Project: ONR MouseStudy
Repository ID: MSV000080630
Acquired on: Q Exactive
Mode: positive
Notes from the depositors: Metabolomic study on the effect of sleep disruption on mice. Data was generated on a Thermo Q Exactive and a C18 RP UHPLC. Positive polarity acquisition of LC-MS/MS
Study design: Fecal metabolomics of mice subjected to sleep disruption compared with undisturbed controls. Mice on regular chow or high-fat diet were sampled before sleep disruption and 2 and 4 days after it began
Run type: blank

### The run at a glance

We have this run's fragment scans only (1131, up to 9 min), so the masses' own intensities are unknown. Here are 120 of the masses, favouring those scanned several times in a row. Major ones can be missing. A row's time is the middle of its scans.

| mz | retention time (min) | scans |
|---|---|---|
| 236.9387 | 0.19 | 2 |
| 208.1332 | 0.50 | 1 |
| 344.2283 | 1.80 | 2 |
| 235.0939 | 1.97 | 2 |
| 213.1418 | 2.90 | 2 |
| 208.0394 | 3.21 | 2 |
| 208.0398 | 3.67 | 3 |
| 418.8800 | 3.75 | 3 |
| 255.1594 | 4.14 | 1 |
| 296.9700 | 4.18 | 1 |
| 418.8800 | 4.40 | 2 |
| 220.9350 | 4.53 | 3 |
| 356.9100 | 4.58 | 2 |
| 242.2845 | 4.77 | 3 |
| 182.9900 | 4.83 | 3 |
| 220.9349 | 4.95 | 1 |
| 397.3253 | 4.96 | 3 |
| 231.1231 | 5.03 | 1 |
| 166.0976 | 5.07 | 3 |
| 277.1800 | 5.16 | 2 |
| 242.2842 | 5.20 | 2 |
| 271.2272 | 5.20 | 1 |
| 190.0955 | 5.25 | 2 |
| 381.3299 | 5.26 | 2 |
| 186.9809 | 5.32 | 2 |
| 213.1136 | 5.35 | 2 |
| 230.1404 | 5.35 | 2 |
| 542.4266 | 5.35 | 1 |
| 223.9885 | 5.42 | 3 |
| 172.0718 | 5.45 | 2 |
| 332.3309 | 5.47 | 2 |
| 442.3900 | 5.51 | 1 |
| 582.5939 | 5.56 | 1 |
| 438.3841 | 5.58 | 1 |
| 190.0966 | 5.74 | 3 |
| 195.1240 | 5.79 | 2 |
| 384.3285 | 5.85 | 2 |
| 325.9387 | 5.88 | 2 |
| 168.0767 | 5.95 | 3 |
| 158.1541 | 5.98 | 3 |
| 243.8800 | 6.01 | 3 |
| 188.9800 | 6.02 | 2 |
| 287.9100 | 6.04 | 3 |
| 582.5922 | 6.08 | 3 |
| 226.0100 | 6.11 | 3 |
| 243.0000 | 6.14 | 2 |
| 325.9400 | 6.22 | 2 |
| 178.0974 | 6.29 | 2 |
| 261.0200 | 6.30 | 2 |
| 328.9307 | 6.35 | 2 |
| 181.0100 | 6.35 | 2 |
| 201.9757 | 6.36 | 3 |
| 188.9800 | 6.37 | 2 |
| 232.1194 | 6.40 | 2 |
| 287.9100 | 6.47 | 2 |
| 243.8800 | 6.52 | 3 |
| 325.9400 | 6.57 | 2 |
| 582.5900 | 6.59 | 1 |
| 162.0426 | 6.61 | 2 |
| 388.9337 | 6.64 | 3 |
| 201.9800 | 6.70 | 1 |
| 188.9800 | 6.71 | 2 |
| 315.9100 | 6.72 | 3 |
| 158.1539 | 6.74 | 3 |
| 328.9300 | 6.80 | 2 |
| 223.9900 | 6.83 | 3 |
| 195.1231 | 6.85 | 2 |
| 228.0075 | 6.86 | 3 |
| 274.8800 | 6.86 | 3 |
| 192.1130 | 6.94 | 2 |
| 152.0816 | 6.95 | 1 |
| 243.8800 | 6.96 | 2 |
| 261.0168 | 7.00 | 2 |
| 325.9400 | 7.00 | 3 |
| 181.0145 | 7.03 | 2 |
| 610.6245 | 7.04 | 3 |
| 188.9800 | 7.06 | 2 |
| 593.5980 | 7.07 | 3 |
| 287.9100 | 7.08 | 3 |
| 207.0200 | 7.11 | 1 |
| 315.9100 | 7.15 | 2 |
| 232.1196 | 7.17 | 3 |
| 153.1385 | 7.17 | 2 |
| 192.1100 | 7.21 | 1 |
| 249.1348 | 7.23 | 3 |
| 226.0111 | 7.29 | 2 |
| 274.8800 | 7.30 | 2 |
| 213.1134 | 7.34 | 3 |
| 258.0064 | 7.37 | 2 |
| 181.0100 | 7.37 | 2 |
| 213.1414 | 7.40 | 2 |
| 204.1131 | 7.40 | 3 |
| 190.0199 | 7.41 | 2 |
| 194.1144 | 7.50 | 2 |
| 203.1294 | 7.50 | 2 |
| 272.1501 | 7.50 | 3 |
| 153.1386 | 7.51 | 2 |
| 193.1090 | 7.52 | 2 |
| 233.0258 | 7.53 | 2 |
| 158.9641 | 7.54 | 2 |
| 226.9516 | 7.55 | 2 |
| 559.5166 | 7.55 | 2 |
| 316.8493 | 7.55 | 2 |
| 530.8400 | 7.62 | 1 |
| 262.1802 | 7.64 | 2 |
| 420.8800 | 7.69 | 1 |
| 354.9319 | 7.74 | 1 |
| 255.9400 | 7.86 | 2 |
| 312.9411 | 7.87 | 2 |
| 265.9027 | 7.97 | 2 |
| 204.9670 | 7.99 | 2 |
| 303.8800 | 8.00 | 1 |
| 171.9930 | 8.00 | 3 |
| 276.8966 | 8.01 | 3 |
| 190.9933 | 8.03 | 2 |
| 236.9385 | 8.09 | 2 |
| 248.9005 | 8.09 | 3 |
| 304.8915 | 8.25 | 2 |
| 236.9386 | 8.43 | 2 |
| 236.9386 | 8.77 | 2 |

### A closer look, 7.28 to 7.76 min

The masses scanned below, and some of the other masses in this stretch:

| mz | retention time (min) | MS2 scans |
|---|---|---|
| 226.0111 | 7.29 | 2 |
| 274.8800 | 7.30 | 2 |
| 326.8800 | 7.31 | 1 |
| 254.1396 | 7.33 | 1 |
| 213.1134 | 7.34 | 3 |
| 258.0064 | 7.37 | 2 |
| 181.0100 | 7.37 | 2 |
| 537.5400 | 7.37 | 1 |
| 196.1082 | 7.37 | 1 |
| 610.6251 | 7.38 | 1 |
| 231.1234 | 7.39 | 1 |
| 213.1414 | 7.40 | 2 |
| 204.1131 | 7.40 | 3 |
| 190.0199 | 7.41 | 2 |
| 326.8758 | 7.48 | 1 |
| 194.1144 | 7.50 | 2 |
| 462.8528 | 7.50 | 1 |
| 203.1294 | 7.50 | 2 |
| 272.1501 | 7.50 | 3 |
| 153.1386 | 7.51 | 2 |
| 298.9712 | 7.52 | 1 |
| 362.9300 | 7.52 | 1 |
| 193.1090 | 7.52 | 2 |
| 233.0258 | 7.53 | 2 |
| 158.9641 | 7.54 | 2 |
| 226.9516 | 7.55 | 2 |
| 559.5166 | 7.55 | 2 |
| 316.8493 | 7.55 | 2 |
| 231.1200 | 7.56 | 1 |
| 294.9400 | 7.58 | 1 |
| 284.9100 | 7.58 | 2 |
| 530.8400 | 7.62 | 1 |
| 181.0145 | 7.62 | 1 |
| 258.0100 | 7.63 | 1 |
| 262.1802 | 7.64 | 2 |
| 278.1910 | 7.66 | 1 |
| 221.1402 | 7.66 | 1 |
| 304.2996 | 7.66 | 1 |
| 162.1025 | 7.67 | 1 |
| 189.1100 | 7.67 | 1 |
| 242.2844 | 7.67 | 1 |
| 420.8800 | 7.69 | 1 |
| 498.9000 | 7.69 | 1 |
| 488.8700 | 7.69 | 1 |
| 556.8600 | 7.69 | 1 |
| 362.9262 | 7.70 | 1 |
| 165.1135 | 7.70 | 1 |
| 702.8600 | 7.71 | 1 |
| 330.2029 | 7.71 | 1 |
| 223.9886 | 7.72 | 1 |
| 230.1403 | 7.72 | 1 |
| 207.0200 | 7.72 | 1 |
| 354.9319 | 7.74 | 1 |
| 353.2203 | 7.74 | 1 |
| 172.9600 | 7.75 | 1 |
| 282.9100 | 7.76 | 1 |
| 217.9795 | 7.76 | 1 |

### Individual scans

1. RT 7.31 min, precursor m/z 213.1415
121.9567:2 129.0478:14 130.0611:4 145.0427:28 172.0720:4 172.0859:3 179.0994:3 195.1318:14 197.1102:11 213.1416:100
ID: Losses from the precursor: H2O to 195.1318.

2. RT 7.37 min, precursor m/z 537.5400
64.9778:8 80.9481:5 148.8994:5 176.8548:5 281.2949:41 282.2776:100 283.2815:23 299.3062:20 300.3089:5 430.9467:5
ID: [M+H]+ of C34H68N2O2; a weak lead is N-[2-(hexadecanoylamino)ethyl]hexadecanamide, CCCCCCCCCCCCCCCC(=O)NCCNC(=O)CCCCCCCCCCCCCCC or something close to it. Confidence 0.57.
Peak assignments:
- m/z 299.3062 C18H39N2O+
- m/z 282.2776 C18H36NO+
- m/z 281.2949 C18H37N2+

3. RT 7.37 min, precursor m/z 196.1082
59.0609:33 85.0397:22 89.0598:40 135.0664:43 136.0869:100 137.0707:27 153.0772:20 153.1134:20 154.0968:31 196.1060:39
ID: Likely formula C9H13N3O2 ([M+H]+, ion C9H14N3O2+). Confidence 0.72.
Peak assignments:
- m/z 196.1060 precursor
- m/z 154.0968 C7H12N3O+ (C2H2O lost)
- m/z 137.0707 C7H9N2O+ (C2H5NO lost)
- m/z 136.0869 C7H10N3+ (C2H4O2 lost)
- m/z 85.0397 C3H5N2O+
- m/z 59.0609 C2H7N2+

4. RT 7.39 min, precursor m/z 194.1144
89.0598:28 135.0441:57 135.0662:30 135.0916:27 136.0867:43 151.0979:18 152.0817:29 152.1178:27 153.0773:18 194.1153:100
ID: No annotation.

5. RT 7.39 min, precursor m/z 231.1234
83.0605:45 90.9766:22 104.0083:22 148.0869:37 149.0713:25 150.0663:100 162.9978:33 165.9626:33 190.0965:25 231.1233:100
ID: Ion formula probably C12H15N4O+. This ion alone may not settle the call. Confidence 0.51.
Peak assignments:
- m/z 231.1233 precursor
- m/z 190.0965 C10H12N3O+ (C2H3N lost)
- m/z 150.0663 C7H8N3O+ (C5H7N lost)
- m/z 149.0713 C8H9N2O+ (C4H6N2 lost)
- m/z 148.0869 C8H10N3+ (C4H5NO lost)
- m/z 83.0605 C4H7N2+

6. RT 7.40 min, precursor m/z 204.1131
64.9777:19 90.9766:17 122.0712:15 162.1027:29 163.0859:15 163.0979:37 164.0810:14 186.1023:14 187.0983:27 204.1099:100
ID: Losses from the precursor: H2O to 186.1023, C2H2O to 162.1027.

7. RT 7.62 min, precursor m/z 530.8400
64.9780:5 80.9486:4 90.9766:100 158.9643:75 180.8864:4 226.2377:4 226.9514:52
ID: Probably not a sample metabolite as such: salt cluster ion, C5H9O12Cl2Na7K+. Confidence 0.85.

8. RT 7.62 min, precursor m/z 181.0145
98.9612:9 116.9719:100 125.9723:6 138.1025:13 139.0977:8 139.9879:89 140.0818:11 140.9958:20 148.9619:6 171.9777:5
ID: Probably not a sample metabolite as such: nickel adduct ion, NiC6H9N3+. Confidence 0.54.

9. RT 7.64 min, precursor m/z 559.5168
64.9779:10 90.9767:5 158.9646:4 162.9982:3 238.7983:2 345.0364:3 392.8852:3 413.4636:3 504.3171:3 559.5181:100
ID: Ion formula probably C34H68N2NaO2+. This ion alone may not settle the call.

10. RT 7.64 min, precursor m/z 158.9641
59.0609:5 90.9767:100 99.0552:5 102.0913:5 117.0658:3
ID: Likely salt cluster ion. Confidence 0.80.

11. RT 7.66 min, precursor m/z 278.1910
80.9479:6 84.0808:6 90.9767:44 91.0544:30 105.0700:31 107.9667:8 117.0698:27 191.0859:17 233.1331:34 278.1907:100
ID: The ion is C20H24N+. Confidence 1.00.
Peak assignments:
- m/z 278.1907 precursor
- m/z 233.1331 C18H17+ (C2H7N lost)
- m/z 191.0859 C15H11+ (C5H13N lost)
- m/z 117.0698 C9H9+
- m/z 105.0700 C8H9+
- m/z 91.0544 C7H7+
- m/z 84.0808 C5H10N+

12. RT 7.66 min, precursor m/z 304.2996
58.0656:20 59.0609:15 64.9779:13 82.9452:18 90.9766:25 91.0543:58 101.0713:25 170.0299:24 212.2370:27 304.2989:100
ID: [M]+ of C21H38N: Benzododecinium, CCCCCCCCCCCC[N+](C)(C)Cc1ccccc1, or an isomer much like it.

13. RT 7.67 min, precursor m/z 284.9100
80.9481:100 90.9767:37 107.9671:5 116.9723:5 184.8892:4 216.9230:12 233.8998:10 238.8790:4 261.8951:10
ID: Likely inorganic or metal-containing ion. Confidence 0.80.

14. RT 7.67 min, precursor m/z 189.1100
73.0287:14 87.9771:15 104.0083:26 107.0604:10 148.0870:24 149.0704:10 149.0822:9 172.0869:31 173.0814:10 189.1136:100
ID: No confident match or formula.

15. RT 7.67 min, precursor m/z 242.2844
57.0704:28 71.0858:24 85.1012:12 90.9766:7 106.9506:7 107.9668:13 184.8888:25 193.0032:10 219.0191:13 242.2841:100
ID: The ion is C16H36N+.

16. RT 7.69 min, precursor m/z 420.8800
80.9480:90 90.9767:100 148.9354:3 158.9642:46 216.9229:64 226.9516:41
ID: Likely inorganic or metal-containing ion. Confidence 0.80.

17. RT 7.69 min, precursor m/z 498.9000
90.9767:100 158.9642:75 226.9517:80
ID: Likely salt cluster ion. Confidence 0.96.

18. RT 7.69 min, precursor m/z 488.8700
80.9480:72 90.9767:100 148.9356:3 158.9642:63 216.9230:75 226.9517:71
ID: Likely inorganic or metal-containing ion. Confidence 0.80.

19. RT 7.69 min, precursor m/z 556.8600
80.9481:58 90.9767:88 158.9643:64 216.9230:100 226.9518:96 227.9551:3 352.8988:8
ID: Likely inorganic or metal-containing ion. Confidence 0.80.

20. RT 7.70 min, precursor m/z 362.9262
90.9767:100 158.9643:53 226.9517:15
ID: Likely salt cluster ion. Confidence 0.94.

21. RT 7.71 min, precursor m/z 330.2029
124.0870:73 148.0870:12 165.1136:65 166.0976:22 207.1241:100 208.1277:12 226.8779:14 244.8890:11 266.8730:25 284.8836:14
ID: Unknown.

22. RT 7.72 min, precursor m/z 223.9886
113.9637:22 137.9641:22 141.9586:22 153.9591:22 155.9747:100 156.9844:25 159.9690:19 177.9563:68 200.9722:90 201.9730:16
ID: Likely inorganic or metal-containing ion. Confidence 0.80.

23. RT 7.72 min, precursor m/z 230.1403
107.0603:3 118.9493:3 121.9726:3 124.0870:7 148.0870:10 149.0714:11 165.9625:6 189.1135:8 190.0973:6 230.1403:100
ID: The ion is C12H16N5+.

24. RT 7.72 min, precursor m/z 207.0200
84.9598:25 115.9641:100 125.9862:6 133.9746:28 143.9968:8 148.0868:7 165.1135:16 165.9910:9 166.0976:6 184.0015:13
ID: Likely inorganic or metal-containing ion. A better scan would help confirm this. Confidence 0.78.

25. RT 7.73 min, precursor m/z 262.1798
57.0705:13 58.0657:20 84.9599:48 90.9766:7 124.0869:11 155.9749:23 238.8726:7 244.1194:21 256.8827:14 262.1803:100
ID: Ion formula probably C16H24NO2+.

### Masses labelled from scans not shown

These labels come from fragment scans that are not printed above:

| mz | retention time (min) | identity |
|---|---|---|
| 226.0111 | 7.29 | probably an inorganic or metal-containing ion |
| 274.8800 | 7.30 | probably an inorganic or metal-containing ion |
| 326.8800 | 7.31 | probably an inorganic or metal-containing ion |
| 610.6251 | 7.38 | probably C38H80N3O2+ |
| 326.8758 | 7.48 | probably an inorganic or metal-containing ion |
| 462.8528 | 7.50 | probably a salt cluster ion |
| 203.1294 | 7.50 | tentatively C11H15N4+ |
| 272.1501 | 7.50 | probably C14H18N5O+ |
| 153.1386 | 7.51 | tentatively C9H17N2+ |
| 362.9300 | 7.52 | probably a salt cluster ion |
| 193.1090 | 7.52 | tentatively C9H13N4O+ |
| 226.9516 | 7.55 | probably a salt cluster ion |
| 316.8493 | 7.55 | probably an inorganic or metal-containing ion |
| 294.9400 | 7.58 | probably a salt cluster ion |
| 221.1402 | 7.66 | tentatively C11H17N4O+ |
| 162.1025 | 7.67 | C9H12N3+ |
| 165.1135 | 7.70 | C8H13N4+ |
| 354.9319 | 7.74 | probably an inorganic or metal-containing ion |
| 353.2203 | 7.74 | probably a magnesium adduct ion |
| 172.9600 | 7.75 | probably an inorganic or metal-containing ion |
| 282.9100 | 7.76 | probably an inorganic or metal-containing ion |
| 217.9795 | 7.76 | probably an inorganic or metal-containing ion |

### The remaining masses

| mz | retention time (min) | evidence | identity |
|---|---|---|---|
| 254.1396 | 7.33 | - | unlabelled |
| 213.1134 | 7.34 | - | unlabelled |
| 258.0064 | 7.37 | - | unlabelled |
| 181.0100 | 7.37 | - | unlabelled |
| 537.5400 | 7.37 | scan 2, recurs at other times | tentatively N-[2-(hexadecanoylamino)ethyl]hexadecanamide or an isomer, C34H68N2O2 [M+H]+, usually a lab contaminant (perhaps background, or a peak's tail) |
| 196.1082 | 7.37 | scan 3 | probably C9H13N3O2 [M+H]+ |
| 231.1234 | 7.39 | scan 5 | tentatively C12H15N4O+ |
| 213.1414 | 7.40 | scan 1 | unlabelled |
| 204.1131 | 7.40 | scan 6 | unlabelled |
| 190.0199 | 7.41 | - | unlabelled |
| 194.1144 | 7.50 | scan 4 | unlabelled |
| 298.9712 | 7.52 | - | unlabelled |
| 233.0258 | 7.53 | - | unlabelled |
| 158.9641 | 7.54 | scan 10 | probably a salt cluster ion |
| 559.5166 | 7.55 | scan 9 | tentatively C34H68N2NaO2+ |
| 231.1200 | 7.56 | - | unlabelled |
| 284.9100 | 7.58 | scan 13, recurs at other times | probably an inorganic or metal-containing ion (perhaps background, or a peak's tail) |
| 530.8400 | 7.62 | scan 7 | probably a salt cluster ion |
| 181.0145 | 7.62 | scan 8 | probably a nickel adduct ion |
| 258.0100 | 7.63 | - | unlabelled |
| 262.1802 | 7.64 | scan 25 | tentatively C16H24NO2+ |
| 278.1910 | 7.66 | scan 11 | C20H24N+ |
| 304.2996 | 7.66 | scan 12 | likely Benzododecinium or an isomer, C21H38N [M]+, usually a lab contaminant |
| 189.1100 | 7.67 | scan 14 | unlabelled |
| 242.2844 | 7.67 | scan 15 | probably C16H36N+ |
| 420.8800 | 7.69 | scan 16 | probably an inorganic or metal-containing ion |
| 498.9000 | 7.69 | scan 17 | probably a salt cluster ion |
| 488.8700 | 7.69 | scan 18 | probably an inorganic or metal-containing ion |
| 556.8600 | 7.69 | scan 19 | probably an inorganic or metal-containing ion |
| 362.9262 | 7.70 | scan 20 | probably a salt cluster ion |
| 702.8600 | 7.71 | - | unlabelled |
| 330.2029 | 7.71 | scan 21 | unlabelled |
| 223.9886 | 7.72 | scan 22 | probably an inorganic or metal-containing ion |
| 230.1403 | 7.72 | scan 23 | probably C12H16N5+ |
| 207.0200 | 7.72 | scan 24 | probably an inorganic or metal-containing ion |